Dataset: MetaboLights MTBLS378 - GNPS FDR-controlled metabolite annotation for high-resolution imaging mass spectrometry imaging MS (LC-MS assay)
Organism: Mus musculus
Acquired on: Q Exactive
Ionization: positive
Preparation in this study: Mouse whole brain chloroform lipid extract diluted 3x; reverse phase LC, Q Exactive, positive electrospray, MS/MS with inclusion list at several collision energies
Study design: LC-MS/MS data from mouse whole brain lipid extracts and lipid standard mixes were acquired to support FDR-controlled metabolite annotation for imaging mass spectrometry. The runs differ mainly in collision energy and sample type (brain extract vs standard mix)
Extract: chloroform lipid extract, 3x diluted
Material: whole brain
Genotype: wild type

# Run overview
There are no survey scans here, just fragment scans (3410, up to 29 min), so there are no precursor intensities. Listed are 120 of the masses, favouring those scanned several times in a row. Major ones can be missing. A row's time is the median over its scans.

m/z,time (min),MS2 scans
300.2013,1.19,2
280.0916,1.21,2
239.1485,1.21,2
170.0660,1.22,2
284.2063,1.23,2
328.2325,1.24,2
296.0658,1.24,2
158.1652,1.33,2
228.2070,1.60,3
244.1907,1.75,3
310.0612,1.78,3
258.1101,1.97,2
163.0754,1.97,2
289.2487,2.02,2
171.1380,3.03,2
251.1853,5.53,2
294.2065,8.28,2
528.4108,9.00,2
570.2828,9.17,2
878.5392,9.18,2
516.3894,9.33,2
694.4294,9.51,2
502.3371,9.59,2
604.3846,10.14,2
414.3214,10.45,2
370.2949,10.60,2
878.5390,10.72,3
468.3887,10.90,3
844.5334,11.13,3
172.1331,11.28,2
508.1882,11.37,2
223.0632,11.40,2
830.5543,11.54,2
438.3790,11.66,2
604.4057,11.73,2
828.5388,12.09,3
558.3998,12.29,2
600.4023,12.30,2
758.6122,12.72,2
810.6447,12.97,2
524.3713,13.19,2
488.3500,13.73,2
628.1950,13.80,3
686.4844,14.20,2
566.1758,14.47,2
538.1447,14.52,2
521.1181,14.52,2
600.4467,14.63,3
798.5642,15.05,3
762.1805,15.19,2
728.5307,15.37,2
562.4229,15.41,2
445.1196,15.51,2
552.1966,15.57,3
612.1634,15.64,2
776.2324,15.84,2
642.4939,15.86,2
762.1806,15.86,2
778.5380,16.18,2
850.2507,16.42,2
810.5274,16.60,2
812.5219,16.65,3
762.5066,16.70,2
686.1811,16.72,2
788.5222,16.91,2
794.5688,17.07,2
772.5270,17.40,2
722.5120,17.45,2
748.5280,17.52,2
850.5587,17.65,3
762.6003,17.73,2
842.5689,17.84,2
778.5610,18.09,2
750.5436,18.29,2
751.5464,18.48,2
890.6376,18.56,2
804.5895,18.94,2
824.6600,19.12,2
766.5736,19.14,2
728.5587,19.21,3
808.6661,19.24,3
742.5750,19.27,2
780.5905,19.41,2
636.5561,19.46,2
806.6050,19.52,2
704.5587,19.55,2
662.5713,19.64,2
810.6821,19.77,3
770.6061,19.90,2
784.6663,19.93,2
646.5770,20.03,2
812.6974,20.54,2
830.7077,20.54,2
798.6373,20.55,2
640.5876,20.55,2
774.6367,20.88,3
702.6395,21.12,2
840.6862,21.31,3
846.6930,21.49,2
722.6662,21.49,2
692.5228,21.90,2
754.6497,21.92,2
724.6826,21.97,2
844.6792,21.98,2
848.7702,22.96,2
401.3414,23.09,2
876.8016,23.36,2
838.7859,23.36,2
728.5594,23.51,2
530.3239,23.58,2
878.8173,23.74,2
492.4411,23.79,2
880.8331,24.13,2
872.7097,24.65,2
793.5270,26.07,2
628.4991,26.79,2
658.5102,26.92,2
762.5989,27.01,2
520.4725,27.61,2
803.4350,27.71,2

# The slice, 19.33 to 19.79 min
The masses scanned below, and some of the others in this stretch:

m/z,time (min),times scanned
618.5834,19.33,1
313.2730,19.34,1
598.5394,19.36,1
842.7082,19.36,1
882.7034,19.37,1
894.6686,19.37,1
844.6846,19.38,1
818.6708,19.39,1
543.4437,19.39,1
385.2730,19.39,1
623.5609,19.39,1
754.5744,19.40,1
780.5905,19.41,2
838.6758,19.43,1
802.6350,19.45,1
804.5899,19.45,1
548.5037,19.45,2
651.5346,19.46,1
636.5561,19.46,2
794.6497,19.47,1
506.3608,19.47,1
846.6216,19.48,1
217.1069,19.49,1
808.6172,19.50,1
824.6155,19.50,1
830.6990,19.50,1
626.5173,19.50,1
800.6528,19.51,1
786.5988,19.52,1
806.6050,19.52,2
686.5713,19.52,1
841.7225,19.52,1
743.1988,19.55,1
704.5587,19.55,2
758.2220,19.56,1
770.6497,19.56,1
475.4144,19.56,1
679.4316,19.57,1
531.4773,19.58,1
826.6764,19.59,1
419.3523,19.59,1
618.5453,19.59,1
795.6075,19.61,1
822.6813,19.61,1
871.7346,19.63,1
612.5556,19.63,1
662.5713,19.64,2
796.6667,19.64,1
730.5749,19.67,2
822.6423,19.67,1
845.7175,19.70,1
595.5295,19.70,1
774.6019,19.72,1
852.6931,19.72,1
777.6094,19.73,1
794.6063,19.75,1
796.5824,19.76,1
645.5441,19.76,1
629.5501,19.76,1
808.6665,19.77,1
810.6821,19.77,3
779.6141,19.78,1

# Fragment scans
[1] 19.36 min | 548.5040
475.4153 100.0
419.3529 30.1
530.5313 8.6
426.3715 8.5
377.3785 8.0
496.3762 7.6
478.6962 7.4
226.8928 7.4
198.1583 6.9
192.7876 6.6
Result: [M+NH4]+ of C35H62O3; probably Irganox 1076, CCCCCCCCCCCCCCCCCCOC(=O)CCc1cc(C(C)(C)C)c(O)c(C(C)(C)C)c1 or a near isomer. This scan alone may not settle the call.
Structure candidates for C35H62O3 [M+NH4]+, most likely first: Irganox 1076, CCCCCCCCCCCCCCCCCCOC(=O)CCc1cc(C(C)(C)C)c(O)c(C(C)(C)C)c1: 0.25; something else: 0.75
Annotated peaks: m/z 377.3785 C26H49O+; m/z 419.3529 C27H47O3+; m/z 475.4153 C31H55O3+

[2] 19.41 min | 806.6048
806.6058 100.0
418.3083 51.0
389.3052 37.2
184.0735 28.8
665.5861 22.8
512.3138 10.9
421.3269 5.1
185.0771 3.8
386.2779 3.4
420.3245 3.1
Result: Tentative composition C47H85NO7P+.
Annotated peaks: m/z 184.0735 C5H15NO4P+; m/z 389.3052 C25H41O3+; m/z 512.3138 C27H47NO6P+; m/z 806.6058 precursor

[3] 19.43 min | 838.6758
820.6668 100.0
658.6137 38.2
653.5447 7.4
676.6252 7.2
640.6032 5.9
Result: Likely formula C49H91NO9 ([M+H]+, ion C49H92NO9+). Likely class: Sphingolipids.
Annotated peaks: m/z 640.6032 C43H78NO2+; m/z 658.6137 C43H80NO3+; m/z 676.6252 C43H82NO4+; m/z 820.6668 C49H90NO8+

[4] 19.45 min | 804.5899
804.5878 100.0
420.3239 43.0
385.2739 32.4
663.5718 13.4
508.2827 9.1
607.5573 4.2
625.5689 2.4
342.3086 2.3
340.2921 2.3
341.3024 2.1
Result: Likely the lipid PE O-42:7 (C47H82NO7P, [M+H]+).
Annotated peaks: m/z 341.3024 C21H41O3+; m/z 508.2827 C27H43NO6P+; m/z 663.5718 C45H75O3+; m/z 804.5878 precursor

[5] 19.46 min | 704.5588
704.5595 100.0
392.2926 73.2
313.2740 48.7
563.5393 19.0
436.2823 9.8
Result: Likely formula C39H78NO7P ([M+H]+, ion C39H79NO7P+). Likely class: Glycerophospholipids.
Annotated peaks: m/z 313.2740 C19H37O3+; m/z 392.2926 C20H43NO4P+; m/z 436.2823 C21H43NO6P+; m/z 563.5393 C37H71O3+; m/z 704.5595 precursor

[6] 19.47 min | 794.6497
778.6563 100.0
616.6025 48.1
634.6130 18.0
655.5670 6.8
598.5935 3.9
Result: Composition C47H88NO8+; not identified further. This scan alone may not settle the call.

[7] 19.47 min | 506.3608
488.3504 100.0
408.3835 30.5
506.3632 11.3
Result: Likely formula C26H52NO6P ([M+H]+, ion C26H53NO6P+). Likely class: Sphingolipids.
Annotated peaks: m/z 408.3835 C26H50NO2+; m/z 488.3504 C26H51NO5P+; m/z 506.3632 precursor

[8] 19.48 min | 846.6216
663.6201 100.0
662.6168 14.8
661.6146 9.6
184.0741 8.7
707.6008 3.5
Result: [M+H]+ of PS 40:1, C46H88NO10P.
Annotated peaks: m/z 184.0741 C5H15NO4P+; m/z 661.6146 C43H81O4+; m/z 662.6168 C39H85NO4P+

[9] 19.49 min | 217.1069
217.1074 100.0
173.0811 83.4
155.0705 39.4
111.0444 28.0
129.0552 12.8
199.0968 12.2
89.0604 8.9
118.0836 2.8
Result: Tentatively Lactone G (AA-DEG), O=C1CCCCC(=O)OCCOCCO1 or a related isomer (C10H16O5, [M+H]+).
Structure candidates, most likely first: Lactone G (AA-DEG), O=C1CCCCC(=O)OCCOCCO1 as [M+H]+: 0.32; bis(2-hydroxyethyl) hexanedioate, O=C(CCCCC(=O)OCCO)OCCO as [M+H-H2O]+: 0.07; 6-[2-(2-hydroxyethoxy)ethoxy]-6-oxohexanoic acid, O=C(O)CCCCC(=O)OCCOCCO as [M+H-H2O]+: 0.06; something else: 0.55
Annotated peaks: m/z 89.0604 C4H9O2+; m/z 111.0444 C6H7O2+; m/z 129.0552 C6H9O3+; m/z 155.0705 C8H11O3+; m/z 173.0811 C8H13O4+; m/z 199.0968 C10H15O4+; m/z 217.1074 precursor

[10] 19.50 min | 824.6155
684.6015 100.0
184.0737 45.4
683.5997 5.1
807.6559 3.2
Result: Tentative composition C47H87NO8P+. Likely class: Glycerophospholipids.
Annotated peaks: m/z 184.0737 C5H15NO4P+; m/z 683.5997 C45H79O4+; m/z 684.6015 C41H83NO4P+

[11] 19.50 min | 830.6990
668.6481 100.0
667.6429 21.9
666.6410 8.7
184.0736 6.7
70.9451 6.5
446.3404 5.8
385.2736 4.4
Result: A weak lead: PC O-40:1, C48H96NO7P, [M+H]+. This scan alone may not settle the call.
Annotated peaks: m/z 184.0736 C5H15NO4P+; m/z 666.6410 C42H84NO4+; m/z 667.6429 C46H83O2+

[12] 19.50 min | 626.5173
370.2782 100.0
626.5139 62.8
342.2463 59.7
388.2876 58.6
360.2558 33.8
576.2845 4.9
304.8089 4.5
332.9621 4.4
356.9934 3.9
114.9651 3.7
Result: Likely formula C37H71NO4S ([M+H]+, ion C37H72NO4S+). This scan alone may not settle the call.
Annotated peaks: m/z 360.2558 C19H38NO3S+; m/z 370.2782 C21H40NO2S+; m/z 388.2876 C21H42NO3S+; m/z 626.5139 precursor

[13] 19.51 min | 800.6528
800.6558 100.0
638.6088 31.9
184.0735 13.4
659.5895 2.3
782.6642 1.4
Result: A weak lead: PC O-38:2, C46H91NO7P, [M]+.
Annotated peaks: m/z 184.0735 C5H15NO4P+; m/z 638.6088 C40H80NO4+; m/z 800.6558 precursor

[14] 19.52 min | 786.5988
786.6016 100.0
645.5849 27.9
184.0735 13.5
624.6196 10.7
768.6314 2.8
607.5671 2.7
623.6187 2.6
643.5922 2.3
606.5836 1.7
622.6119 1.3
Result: Tentative composition C44H85NO8P+. Likely class: Glycerophospholipids.
Annotated peaks: m/z 184.0735 C5H15NO4P+; m/z 606.5836 C39H76NO3+; m/z 607.5671 C39H75O4+; m/z 622.6119 C40H80NO3+; m/z 645.5849 C42H77O4+; m/z 786.6016 precursor

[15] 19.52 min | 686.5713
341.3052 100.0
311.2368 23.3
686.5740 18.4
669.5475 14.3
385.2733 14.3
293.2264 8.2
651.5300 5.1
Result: Fragments are those of a diacylglycerol. Mass fits DG 18:0_22:6, C43H72O5, as [M+NH4]+. Double-bond positions are not determined.
Annotated peaks: m/z 293.2264 C22H29+; m/z 311.2368 C22H31O+; m/z 341.3052 C21H41O3+; m/z 385.2733 C25H37O3+; m/z 651.5300 C43H71O4+; m/z 669.5475 C43H73O5+; m/z 686.5740 precursor

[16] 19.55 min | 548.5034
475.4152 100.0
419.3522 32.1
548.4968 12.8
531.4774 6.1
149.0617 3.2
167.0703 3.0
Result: [M+NH4]+ of C35H62O3; probably Irganox 1076, CCCCCCCCCCCCCCCCCCOC(=O)CCc1cc(C(C)(C)C)c(O)c(C(C)(C)C)c1 or a near isomer. Likely class: Fatty Acyls.
Annotated peaks: m/z 419.3522 C27H47O3+; m/z 475.4152 C31H55O3+; m/z 531.4774 C35H63O3+

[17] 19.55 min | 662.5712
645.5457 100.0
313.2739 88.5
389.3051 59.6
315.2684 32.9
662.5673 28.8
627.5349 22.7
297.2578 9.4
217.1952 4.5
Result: [M+NH4]+ of DG 16:0_22:4, C41H72O5 (rule-based lipid annotation).
Annotated peaks: m/z 217.1952 C16H25+; m/z 297.2578 C22H33+; m/z 313.2739 C19H37O3+; m/z 315.2684 C22H35O+; m/z 389.3051 C25H41O3+; m/z 627.5349 C41H71O4+; m/z 645.5457 C41H73O5+; m/z 662.5673 precursor

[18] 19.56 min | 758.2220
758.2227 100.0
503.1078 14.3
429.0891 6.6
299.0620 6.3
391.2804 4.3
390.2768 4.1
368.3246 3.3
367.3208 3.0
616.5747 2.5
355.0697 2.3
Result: Likely siloxane background ion. This scan alone may not settle the call.

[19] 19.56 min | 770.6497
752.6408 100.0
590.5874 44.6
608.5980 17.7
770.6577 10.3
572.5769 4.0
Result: Likely formula C45H87NO8 ([M+H]+, ion C45H88NO8+).
Annotated peaks: m/z 590.5874 C39H76NO2+; m/z 608.5980 C39H78NO3+; m/z 752.6408 C45H86NO7+; m/z 770.6577 precursor

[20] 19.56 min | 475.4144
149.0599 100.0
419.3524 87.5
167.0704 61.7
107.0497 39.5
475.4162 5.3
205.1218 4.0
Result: Tentatively octadecyl 3-(3-tert-butyl-4-hydroxyphenyl)propanoate, CCCCCCCCCCCCCCCCCCOC(=O)CCc1ccc(O)c(C(C)(C)C)c1 or a related isomer (C31H54O3, [M+H]+). Likely class: Fatty Acyls.
Structure candidates for C31H54O3 [M+H]+, most likely first: octadecyl 3-(3-tert-butyl-4-hydroxyphenyl)propanoate, CCCCCCCCCCCCCCCCCCOC(=O)CCc1ccc(O)c(C(C)(C)C)c1: 0.35; tetradecyl 3-(3,5-ditert-butyl-4-hydroxyphenyl)propanoate, CCCCCCCCCCCCCCOC(=O)CCc1cc(C(C)(C)C)c(O)c(C(C)(C)C)c1: 0.06; octadecan-2-yl 3-(3-tert-butyl-4-hydroxyphenyl)propanoate, CCCCCCCCCCCCCCCCC(C)OC(=O)CCc1ccc(O)c(C(C)(C)C)c1: 0.04; octadecyl 3-(2-tert-butyl-4-hydroxyphenyl)propanoate, CCCCCCCCCCCCCCCCCCOC(=O)CCc1ccc(O)cc1C(C)(C)C: 0.04; something else: 0.51
Annotated peaks: m/z 107.0497 C7H7O+; m/z 149.0599 C9H9O2+; m/z 167.0704 C9H11O3+; m/z 205.1218 C13H17O2+; m/z 419.3524 C27H47O3+; m/z 475.4162 precursor

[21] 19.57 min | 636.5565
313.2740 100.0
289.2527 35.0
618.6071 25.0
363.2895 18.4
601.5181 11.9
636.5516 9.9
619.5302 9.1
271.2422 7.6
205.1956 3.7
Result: Fragments are those of a diacylglycerol. Mass fits DG 16:0_20:3, C39H70O5, as [M+NH4]+. Double-bond positions are not determined.
Annotated peaks: m/z 271.2422 C20H31+; m/z 289.2527 C20H33O+; m/z 313.2740 C19H37O3+; m/z 363.2895 C23H39O3+; m/z 601.5181 C39H69O4+; m/z 619.5302 C39H71O5+; m/z 636.5516 precursor

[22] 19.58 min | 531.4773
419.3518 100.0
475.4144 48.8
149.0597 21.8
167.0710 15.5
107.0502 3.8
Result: [M+H]+ of C35H62O3; probably Irganox 1076, CCCCCCCCCCCCCCCCCCOC(=O)CCc1cc(C(C)(C)C)c(O)c(C(C)(C)C)c1 or a near isomer.
Structure candidates for C35H62O3 [M+H]+, most likely first: Irganox 1076, CCCCCCCCCCCCCCCCCCOC(=O)CCc1cc(C(C)(C)C)c(O)c(C(C)(C)C)c1: 0.48; something else: 0.52
Annotated peaks: m/z 149.0597 C9H9O2+; m/z 167.0710 C9H11O3+; m/z 419.3518 C27H47O3+; m/z 475.4144 C31H55O3+

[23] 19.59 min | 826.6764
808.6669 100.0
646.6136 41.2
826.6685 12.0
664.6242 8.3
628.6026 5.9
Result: Likely formula C48H91NO9 ([M+H]+, ion C48H92NO9+).
Annotated peaks: m/z 628.6026 C42H78NO2+; m/z 646.6136 C42H80NO3+; m/z 664.6242 C42H82NO4+; m/z 808.6669 C48H90NO8+; m/z 826.6685 precursor

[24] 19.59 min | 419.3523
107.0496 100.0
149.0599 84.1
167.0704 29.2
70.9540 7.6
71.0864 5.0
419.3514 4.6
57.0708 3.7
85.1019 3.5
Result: Composition C27H47O3+; not identified further. Likely class: Fatty Acyls. Possibly formed in the source.
Annotated peaks: m/z 71.0864 C5H11+; m/z 107.0496 C7H7O+; m/z 149.0599 C9H9O2+; m/z 167.0704 C9H11O3+; m/z 419.3514 precursor

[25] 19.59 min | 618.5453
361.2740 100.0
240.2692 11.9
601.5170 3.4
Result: Tentative composition C39H72NO4+.
Annotated peaks: m/z 240.2692 C16H34N+; m/z 361.2740 C23H37O3+

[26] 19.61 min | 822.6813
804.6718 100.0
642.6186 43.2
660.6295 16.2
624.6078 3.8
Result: Likely formula C49H91NO8 ([M+H]+, ion C49H92NO8+). Likely class: Sphingolipids.
Annotated peaks: m/z 642.6186 C43H80NO2+; m/z 660.6295 C43H82NO3+; m/z 804.6718 C49H90NO7+

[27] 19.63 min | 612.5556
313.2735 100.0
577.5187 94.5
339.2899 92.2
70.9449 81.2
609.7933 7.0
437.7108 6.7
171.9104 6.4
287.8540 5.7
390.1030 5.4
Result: DG 16:0_18:1, C37H70O5, [M+NH4]+; diacylglycerol by its class-specific fragments. Chain lengths come from the fragments; sn-positions and double-bond positions are open.
Annotated peaks: m/z 313.2735 C19H37O3+; m/z 339.2899 C21H39O3+; m/z 577.5187 C37H69O4+

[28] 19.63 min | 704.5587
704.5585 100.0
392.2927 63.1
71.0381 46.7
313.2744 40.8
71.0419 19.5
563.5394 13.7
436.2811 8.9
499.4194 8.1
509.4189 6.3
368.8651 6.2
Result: A weak lead: PE O-34:1, C39H78NO7P, [M+H]+.
Annotated peaks: m/z 313.2744 C19H37O3+; m/z 392.2927 C20H43NO4P+; m/z 436.2811 C21H43NO6P+; m/z 563.5394 C37H71O3+; m/z 704.5585 precursor

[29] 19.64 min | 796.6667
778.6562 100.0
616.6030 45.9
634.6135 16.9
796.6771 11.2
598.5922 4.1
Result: Likely formula C47H89NO8 ([M+H]+, ion C47H90NO8+). Likely class: Sphingolipids.
Annotated peaks: m/z 598.5922 C41H76NO+; m/z 616.6030 C41H78NO2+; m/z 634.6135 C41H80NO3+; m/z 778.6562 C47H88NO7+

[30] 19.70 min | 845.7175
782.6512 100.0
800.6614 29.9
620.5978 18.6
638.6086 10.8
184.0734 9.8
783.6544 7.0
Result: Tentative composition C48H97N2O9+. This ion alone may not settle the call.
Annotated peaks: m/z 620.5978 C40H78NO3+; m/z 638.6086 C40H80NO4+; m/z 782.6512 C46H88NO8+; m/z 800.6614 C46H90NO9+

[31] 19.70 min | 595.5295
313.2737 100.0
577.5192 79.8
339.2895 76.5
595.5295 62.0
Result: Comes out with scan 27, and the two masses fit one molecule, C37H70O5, as [M+NH4]+ there and [M+H]+ here. So this ion is probably C37H71O5+.
Annotated peaks: m/z 313.2737 C19H37O3+; m/z 339.2895 C21H39O3+; m/z 577.5192 C37H69O4+; m/z 595.5295 precursor

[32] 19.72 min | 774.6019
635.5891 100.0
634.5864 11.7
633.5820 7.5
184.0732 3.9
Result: Likely formula C43H84NO8P ([M+H]+, ion C43H85NO8P+). Likely class: Glycerophospholipids.
Annotated peaks: m/z 633.5820 C41H77O4+; m/z 634.5864 C37H81NO4P+

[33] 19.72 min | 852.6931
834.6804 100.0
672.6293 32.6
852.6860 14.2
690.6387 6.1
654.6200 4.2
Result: Likely formula C50H93NO9 ([M+H]+, ion C50H94NO9+). Likely class: Sphingolipids.
Annotated peaks: m/z 654.6200 C44H80NO2+; m/z 672.6293 C44H82NO3+; m/z 690.6387 C44H84NO4+; m/z 834.6804 C50H92NO8+; m/z 852.6860 precursor

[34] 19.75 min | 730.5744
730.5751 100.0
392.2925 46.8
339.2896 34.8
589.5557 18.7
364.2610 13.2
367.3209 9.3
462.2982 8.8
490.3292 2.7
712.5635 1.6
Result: Likely formula C41H80NO7P ([M+H]+, ion C41H81NO7P+). Likely class: Glycerophospholipids.
Annotated peaks: m/z 339.2896 C21H39O3+; m/z 367.3209 C23H43O3+; m/z 462.2982 C23H45NO6P+; m/z 490.3292 C25H49NO6P+; m/z 589.5557 C39H73O3+; m/z 730.5751 precursor

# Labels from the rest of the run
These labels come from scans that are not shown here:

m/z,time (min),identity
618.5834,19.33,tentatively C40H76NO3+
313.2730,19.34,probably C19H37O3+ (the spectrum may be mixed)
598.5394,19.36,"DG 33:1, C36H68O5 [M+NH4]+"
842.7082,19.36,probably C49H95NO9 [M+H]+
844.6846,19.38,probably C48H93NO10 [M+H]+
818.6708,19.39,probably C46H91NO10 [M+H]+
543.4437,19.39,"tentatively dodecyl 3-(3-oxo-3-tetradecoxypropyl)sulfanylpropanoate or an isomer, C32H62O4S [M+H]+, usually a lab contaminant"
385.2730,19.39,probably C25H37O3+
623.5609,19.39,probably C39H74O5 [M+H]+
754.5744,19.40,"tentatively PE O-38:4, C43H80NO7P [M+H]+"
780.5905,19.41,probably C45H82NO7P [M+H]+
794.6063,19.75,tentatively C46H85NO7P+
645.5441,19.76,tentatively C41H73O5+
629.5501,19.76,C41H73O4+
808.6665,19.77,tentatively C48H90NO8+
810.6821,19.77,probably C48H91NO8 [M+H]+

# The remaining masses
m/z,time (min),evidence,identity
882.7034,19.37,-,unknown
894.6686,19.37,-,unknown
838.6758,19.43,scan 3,probably C49H91NO9 [M+H]+
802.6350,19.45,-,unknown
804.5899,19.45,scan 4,"likely PE O-42:7, C47H82NO7P [M+H]+"
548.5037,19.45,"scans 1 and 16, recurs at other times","likely Irganox 1076 or an isomer, C35H62O3 [M+NH4]+, usually a lab contaminant (perhaps background, or a peak's tail)"
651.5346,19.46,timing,probably [M+H-H2O]+ of the molecule that gives 686.5713 (DG 18:0_22:6)
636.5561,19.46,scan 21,"DG 16:0_20:3, C39H70O5 [M+NH4]+"
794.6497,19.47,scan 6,probably C47H88NO8+
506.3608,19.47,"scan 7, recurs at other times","probably C26H52NO6P [M+H]+ (perhaps background, or a peak's tail)"
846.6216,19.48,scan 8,"PS 40:1, C46H88NO10P [M+H]+"
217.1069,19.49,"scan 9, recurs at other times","tentatively Lactone G (AA-DEG) or an isomer, C10H16O5 [M+H]+, usually a lab contaminant (perhaps background, or a peak's tail)"
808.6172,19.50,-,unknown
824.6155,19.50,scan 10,tentatively C47H87NO8P+
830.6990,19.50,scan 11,"tentatively PC O-40:1, C48H96NO7P [M+H]+"
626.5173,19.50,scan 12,probably C37H71NO4S [M+H]+
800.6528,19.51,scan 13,"tentatively PC O-38:2, C46H91NO7P [M]+"
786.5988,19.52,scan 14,tentatively C44H85NO8P+
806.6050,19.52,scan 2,tentatively C47H85NO7P+
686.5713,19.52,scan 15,"DG 18:0_22:6, C43H72O5 [M+NH4]+"
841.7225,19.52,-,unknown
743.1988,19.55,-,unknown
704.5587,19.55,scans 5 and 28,"tentatively PE O-34:1, C39H78NO7P [M+H]+"
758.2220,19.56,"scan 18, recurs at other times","probably a siloxane background ion (perhaps background, or a peak's tail)"
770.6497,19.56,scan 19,probably C45H87NO8 [M+H]+
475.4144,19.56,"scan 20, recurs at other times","tentatively octadecyl 3-(3-tert-butyl-4-hydroxyphenyl)propanoate or an isomer, C31H54O3 [M+H]+, usually a lab contaminant (perhaps background, or a peak's tail)"
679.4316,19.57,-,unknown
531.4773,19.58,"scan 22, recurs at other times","likely Irganox 1076 or an isomer, C35H62O3 [M+H]+, usually a lab contaminant (perhaps background, or a peak's tail)"
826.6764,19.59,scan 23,probably C48H91NO9 [M+H]+
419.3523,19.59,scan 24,C27H47O3+
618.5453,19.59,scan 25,tentatively C39H72NO4+
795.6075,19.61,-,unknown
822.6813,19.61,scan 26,probably C49H91NO8 [M+H]+
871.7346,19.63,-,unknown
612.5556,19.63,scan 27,"DG 16:0_18:1, C37H70O5 [M+NH4]+"
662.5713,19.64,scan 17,"DG 16:0_22:4, C41H72O5 [M+NH4]+"
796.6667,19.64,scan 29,probably C47H89NO8 [M+H]+
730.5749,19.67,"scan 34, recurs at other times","probably C41H80NO7P [M+H]+ (perhaps background, or a peak's tail)"
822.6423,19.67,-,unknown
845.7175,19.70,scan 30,tentatively C48H97N2O9+
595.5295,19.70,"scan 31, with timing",probably [M+H]+ of the molecule that gives 612.5556 (DG 16:0_18:1)
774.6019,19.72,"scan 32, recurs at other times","probably C43H84NO8P [M+H]+ (perhaps background, or a peak's tail)"
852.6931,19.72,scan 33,probably C50H93NO9 [M+H]+
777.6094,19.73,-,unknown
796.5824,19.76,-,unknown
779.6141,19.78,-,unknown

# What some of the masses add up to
- At 19.52 min, 2 masses probably come from one molecule, DG 18:0_22:6 (C43H72O5): 686.5713 [M+NH4]+ and 651.5346 [M+H-H2O]+.
- At 19.63 min, 2 masses probably come from one molecule, DG 16:0_18:1 (C37H70O5): 612.5556 [M+NH4]+ and 595.5295 [M+H]+.